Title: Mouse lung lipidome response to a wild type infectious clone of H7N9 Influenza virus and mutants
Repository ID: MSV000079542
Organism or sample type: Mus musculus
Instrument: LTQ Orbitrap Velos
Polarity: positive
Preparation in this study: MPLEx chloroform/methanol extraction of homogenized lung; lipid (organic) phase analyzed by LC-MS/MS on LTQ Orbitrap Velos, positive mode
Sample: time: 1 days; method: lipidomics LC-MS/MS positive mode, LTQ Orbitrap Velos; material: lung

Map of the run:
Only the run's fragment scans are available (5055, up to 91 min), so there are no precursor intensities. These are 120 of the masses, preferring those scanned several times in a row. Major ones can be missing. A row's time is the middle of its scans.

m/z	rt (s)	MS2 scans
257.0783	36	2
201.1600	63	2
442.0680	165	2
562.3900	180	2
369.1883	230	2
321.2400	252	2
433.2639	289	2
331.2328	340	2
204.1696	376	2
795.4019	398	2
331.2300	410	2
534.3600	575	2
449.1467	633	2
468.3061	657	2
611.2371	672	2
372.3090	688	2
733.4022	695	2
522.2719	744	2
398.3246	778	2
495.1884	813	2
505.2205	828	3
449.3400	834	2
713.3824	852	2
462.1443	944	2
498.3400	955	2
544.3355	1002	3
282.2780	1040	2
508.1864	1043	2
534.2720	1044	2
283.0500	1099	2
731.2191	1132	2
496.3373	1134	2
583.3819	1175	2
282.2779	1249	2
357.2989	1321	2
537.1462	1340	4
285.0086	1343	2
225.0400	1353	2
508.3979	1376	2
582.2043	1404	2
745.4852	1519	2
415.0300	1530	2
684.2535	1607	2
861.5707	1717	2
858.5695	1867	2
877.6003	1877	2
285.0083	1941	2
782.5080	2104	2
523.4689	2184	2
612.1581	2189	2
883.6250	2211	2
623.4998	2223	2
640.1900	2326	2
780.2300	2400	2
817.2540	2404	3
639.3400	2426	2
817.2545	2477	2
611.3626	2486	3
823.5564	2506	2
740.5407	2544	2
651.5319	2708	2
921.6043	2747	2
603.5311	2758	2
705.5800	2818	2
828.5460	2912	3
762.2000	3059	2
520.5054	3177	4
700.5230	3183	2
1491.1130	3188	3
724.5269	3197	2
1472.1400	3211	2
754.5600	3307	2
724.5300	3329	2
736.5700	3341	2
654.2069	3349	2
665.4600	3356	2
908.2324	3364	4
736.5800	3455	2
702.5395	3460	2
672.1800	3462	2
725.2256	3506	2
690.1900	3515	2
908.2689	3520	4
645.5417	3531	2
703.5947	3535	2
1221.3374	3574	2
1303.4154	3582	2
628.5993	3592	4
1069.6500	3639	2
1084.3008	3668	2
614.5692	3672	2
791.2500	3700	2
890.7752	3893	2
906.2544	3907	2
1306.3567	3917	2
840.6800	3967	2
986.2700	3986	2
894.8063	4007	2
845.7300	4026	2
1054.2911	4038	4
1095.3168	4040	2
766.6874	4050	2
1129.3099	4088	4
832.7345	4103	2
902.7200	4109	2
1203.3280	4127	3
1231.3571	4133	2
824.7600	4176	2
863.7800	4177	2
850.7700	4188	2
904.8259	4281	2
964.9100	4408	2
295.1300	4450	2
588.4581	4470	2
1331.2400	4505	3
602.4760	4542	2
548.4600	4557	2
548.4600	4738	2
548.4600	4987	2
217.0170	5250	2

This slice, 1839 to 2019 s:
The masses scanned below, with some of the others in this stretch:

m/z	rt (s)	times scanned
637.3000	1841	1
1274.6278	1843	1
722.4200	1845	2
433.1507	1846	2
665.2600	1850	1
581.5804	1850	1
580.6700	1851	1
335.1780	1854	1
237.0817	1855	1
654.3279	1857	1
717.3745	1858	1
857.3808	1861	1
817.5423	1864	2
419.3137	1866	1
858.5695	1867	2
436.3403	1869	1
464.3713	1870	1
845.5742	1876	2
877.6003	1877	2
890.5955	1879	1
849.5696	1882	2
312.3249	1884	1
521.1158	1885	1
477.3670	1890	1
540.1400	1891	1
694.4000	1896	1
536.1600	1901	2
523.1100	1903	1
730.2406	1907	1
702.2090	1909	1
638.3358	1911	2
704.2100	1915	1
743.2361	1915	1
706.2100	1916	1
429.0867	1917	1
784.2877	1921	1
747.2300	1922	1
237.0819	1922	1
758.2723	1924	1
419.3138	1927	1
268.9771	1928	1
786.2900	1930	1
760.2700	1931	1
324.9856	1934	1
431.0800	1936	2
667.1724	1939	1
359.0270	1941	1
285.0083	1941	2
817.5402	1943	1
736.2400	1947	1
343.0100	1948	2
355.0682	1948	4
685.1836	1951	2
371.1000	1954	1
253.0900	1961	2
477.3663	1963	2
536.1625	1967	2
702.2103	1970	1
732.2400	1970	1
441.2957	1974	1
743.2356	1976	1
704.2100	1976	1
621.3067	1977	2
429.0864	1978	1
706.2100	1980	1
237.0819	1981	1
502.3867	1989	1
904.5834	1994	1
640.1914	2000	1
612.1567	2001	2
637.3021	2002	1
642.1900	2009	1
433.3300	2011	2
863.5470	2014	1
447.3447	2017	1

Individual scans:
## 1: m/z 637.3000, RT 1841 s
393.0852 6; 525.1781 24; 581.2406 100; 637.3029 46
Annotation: Mass differences fit C4H8 to 581.2406. Formula candidates: C29H49O15+ 0.39; C33H49O10S+ 0.08.

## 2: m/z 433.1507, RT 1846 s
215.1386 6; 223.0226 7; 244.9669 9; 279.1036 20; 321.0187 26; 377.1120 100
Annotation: Formula candidates: C21H26N2O6P+ 0.12.

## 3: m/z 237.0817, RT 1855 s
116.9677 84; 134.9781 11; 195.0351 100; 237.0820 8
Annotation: Likely inorganic or metal-containing ion. (p = 0.93)

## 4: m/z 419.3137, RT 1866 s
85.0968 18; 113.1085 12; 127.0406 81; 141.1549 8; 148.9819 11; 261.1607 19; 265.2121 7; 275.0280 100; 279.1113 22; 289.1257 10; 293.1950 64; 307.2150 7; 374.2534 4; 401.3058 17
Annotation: Ion formula probably C26H43O4+. Much of the strong signal is not assigned to this ion.

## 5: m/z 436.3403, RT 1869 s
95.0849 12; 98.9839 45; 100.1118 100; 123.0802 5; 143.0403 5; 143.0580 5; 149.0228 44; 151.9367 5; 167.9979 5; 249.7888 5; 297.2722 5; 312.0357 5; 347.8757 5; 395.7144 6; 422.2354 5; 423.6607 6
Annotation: Ion formula probably C26H46NO4+. Another ion of the same compound would help confirm this. (p = 0.81).
Peak assignments: 95.0849 C7H11+ | 123.0802 C8H11O+ | 149.0228 C8H5O3+

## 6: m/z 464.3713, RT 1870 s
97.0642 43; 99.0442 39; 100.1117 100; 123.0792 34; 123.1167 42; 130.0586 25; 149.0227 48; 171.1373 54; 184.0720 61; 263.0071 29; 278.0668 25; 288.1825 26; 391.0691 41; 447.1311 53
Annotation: Low-mass fragments fit 123.1167 C9H15+, 100.1117 C6H14N+, 99.0442 C5H7O2+.

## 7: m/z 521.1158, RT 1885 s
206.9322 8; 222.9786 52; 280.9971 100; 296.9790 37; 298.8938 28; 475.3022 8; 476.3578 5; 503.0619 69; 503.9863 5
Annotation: Ion formula probably C26H26BrN4O3+. This scan alone may not settle the call. Much of the strong signal is not assigned to this ion.

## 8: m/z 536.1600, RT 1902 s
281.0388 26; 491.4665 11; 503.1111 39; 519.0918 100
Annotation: Likely siloxane background ion. This scan alone may not settle the call. (p = 0.93)

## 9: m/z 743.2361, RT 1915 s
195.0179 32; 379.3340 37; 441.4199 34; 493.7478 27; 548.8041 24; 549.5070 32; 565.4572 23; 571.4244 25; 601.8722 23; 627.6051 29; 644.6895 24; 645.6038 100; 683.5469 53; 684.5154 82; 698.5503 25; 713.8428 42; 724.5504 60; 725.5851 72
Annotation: Ion formula probably C33H43O19+. Much of the strong signal is not assigned to this ion.

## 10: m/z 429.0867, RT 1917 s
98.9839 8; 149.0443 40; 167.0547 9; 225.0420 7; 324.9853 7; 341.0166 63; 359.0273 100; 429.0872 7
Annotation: Likely siloxane background ion. (p = 0.95)

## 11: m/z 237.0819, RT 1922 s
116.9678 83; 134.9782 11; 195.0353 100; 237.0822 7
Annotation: Likely inorganic or metal-containing ion. (p = 0.93)

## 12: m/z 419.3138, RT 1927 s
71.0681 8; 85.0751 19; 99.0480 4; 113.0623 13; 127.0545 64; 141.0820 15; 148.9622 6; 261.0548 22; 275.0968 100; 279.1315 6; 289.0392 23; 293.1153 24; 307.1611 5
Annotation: Low-mass fragments fit 127.0545 C10H7+, 85.0751 C4H9N2+.

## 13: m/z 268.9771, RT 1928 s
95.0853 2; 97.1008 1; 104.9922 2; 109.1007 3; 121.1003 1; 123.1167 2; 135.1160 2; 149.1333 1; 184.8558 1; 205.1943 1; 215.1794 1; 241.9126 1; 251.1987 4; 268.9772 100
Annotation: Unassigned.

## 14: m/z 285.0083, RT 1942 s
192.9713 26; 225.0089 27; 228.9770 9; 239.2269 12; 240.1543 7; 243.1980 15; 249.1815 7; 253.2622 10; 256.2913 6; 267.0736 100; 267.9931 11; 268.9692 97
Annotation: Likely inorganic or metal-containing ion. This scan alone may not settle the call. (p = 0.78)

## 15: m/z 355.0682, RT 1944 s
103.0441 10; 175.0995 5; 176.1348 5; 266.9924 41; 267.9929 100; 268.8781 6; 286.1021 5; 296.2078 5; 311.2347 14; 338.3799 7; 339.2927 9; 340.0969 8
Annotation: Likely siloxane background ion. This scan alone may not settle the call. (p = 0.93)

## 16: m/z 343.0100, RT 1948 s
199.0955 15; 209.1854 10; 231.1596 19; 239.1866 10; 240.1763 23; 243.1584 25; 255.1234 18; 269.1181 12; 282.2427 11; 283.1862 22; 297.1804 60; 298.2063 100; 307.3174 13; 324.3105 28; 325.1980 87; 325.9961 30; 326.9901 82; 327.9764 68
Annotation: Likely inorganic or metal-containing ion. This scan alone may not settle the call. (p = 0.62)

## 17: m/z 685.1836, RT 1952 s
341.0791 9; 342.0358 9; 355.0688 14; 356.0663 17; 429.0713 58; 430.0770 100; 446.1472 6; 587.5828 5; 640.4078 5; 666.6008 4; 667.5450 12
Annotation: Likely siloxane background ion. This scan alone may not settle the call. (p = 0.93)

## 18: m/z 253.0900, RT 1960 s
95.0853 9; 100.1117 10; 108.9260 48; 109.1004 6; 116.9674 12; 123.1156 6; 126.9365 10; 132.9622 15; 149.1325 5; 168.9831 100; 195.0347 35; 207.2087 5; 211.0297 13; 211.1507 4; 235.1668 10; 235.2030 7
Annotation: Low-mass fragments fit 123.1156 C9H15+, 109.1004 C8H13+, 95.0853 C7H11+.

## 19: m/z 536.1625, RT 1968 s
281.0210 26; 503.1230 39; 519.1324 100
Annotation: Likely siloxane background ion. This scan alone may not settle the call. (p = 0.93)

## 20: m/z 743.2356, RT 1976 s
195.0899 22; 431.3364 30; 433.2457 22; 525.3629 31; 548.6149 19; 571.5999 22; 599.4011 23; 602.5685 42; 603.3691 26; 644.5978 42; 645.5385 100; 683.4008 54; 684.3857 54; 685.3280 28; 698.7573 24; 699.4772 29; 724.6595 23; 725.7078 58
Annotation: Ion formula probably C33H43O19+. Much of the strong signal is not assigned to this ion.

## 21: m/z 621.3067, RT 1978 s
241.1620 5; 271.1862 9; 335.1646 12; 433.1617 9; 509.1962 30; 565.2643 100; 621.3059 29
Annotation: Composition C33H51O7P2+; not identified further. This scan alone may not settle the call.

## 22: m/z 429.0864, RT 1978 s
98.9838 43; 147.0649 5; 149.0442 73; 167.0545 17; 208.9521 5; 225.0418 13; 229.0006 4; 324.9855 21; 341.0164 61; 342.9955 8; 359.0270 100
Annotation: Likely siloxane background ion. (p = 0.95)

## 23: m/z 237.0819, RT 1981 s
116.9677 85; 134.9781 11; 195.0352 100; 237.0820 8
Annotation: Likely inorganic or metal-containing ion. (p = 0.93)

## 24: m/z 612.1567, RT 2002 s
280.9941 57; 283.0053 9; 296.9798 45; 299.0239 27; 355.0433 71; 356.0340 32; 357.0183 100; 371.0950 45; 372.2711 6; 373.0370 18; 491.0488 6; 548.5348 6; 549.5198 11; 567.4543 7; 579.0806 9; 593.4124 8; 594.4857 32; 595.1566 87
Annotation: Likely siloxane background ion. This scan alone may not settle the call. (p = 0.93)

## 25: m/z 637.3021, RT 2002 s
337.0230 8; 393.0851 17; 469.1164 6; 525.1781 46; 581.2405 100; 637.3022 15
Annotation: Mass differences fit C4H8 to 581.2405. Formula candidates: C29H49O15+ 0.80. Top candidate: [M+H]+ of C29H48O15. Under C29H49O15+: assigned product ions: 581.2405 C25H41O15+, 525.1781 C21H33O15+, 469.1164 C17H25O15+, 393.0851 C11H21O15+.

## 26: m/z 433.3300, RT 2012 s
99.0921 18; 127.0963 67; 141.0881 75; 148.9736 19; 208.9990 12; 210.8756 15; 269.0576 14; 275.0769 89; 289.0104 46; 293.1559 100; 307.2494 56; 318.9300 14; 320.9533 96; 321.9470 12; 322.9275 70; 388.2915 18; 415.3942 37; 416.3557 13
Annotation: Ion formula probably C27H45O4+. This scan alone may not settle the call. Much of the strong signal is not assigned to this ion.

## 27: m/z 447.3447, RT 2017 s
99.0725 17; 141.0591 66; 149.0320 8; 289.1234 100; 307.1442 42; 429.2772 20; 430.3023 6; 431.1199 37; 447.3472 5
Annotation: Ion formula probably C28H47O4+. This scan alone may not settle the call. Much of the strong signal is not assigned to this ion.

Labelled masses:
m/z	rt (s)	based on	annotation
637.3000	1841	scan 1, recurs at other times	not assigned (perhaps background, or a peak's tail)
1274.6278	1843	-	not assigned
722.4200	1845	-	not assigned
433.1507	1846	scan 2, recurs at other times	not assigned (perhaps background, or a peak's tail)
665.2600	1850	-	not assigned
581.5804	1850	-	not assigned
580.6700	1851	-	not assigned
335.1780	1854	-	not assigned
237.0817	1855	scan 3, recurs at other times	probably an inorganic or metal-containing ion (perhaps background, or a peak's tail)
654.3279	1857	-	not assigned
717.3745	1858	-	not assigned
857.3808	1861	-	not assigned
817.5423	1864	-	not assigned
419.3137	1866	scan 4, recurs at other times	tentatively C26H43O4+ (the spectrum may be mixed) (perhaps background, or a peak's tail)
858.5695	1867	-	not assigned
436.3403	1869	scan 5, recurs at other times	tentatively C26H46NO4+ (perhaps background, or a peak's tail)
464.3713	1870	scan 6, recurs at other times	not assigned (perhaps background, or a peak's tail)
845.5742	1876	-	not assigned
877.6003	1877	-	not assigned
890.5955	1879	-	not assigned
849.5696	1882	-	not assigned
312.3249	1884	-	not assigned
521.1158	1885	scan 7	tentatively C26H26BrN4O3+ (the spectrum may be mixed)
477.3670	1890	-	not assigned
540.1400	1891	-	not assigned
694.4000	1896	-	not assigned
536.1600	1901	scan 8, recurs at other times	probably a siloxane background ion (perhaps background, or a peak's tail)
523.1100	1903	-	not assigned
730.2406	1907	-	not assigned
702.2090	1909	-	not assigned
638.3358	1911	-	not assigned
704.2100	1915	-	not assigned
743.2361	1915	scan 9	tentatively C33H43O19+ (the spectrum may be mixed)
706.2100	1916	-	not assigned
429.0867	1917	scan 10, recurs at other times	probably a siloxane background ion (perhaps background, or a peak's tail)
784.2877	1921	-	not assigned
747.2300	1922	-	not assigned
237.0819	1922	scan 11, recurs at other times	probably an inorganic or metal-containing ion (perhaps background, or a peak's tail)
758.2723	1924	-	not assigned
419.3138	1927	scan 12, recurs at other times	not assigned (perhaps background, or a peak's tail)
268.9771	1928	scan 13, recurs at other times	not assigned (perhaps background, or a peak's tail)
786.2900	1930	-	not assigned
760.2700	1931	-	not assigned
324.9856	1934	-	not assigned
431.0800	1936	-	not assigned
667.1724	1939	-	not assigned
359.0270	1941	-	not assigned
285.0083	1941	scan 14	probably an inorganic or metal-containing ion
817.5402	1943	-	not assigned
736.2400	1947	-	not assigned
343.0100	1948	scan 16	probably an inorganic or metal-containing ion
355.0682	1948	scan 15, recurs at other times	probably a siloxane background ion (perhaps background, or a peak's tail)
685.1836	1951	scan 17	probably a siloxane background ion
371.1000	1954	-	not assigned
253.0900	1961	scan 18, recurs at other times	not assigned (perhaps background, or a peak's tail)
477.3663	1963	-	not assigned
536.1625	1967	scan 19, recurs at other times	probably a siloxane background ion (perhaps background, or a peak's tail)
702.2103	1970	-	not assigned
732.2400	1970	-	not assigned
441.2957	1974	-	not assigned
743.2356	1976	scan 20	tentatively C33H43O19+ (the spectrum may be mixed)
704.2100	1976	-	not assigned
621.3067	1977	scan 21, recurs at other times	probably C33H51O7P2+ (perhaps background, or a peak's tail)
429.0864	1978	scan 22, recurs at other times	probably a siloxane background ion (perhaps background, or a peak's tail)
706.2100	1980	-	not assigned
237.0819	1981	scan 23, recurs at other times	probably an inorganic or metal-containing ion (perhaps background, or a peak's tail)
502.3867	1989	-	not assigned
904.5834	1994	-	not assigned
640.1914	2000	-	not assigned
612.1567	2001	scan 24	probably a siloxane background ion
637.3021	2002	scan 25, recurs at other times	not assigned (perhaps background, or a peak's tail)
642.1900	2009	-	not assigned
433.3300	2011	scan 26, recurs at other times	tentatively C27H45O4+ (the spectrum may be mixed) (perhaps background, or a peak's tail)
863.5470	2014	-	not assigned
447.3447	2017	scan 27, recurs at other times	tentatively C28H47O4+ (the spectrum may be mixed) (perhaps background, or a peak's tail)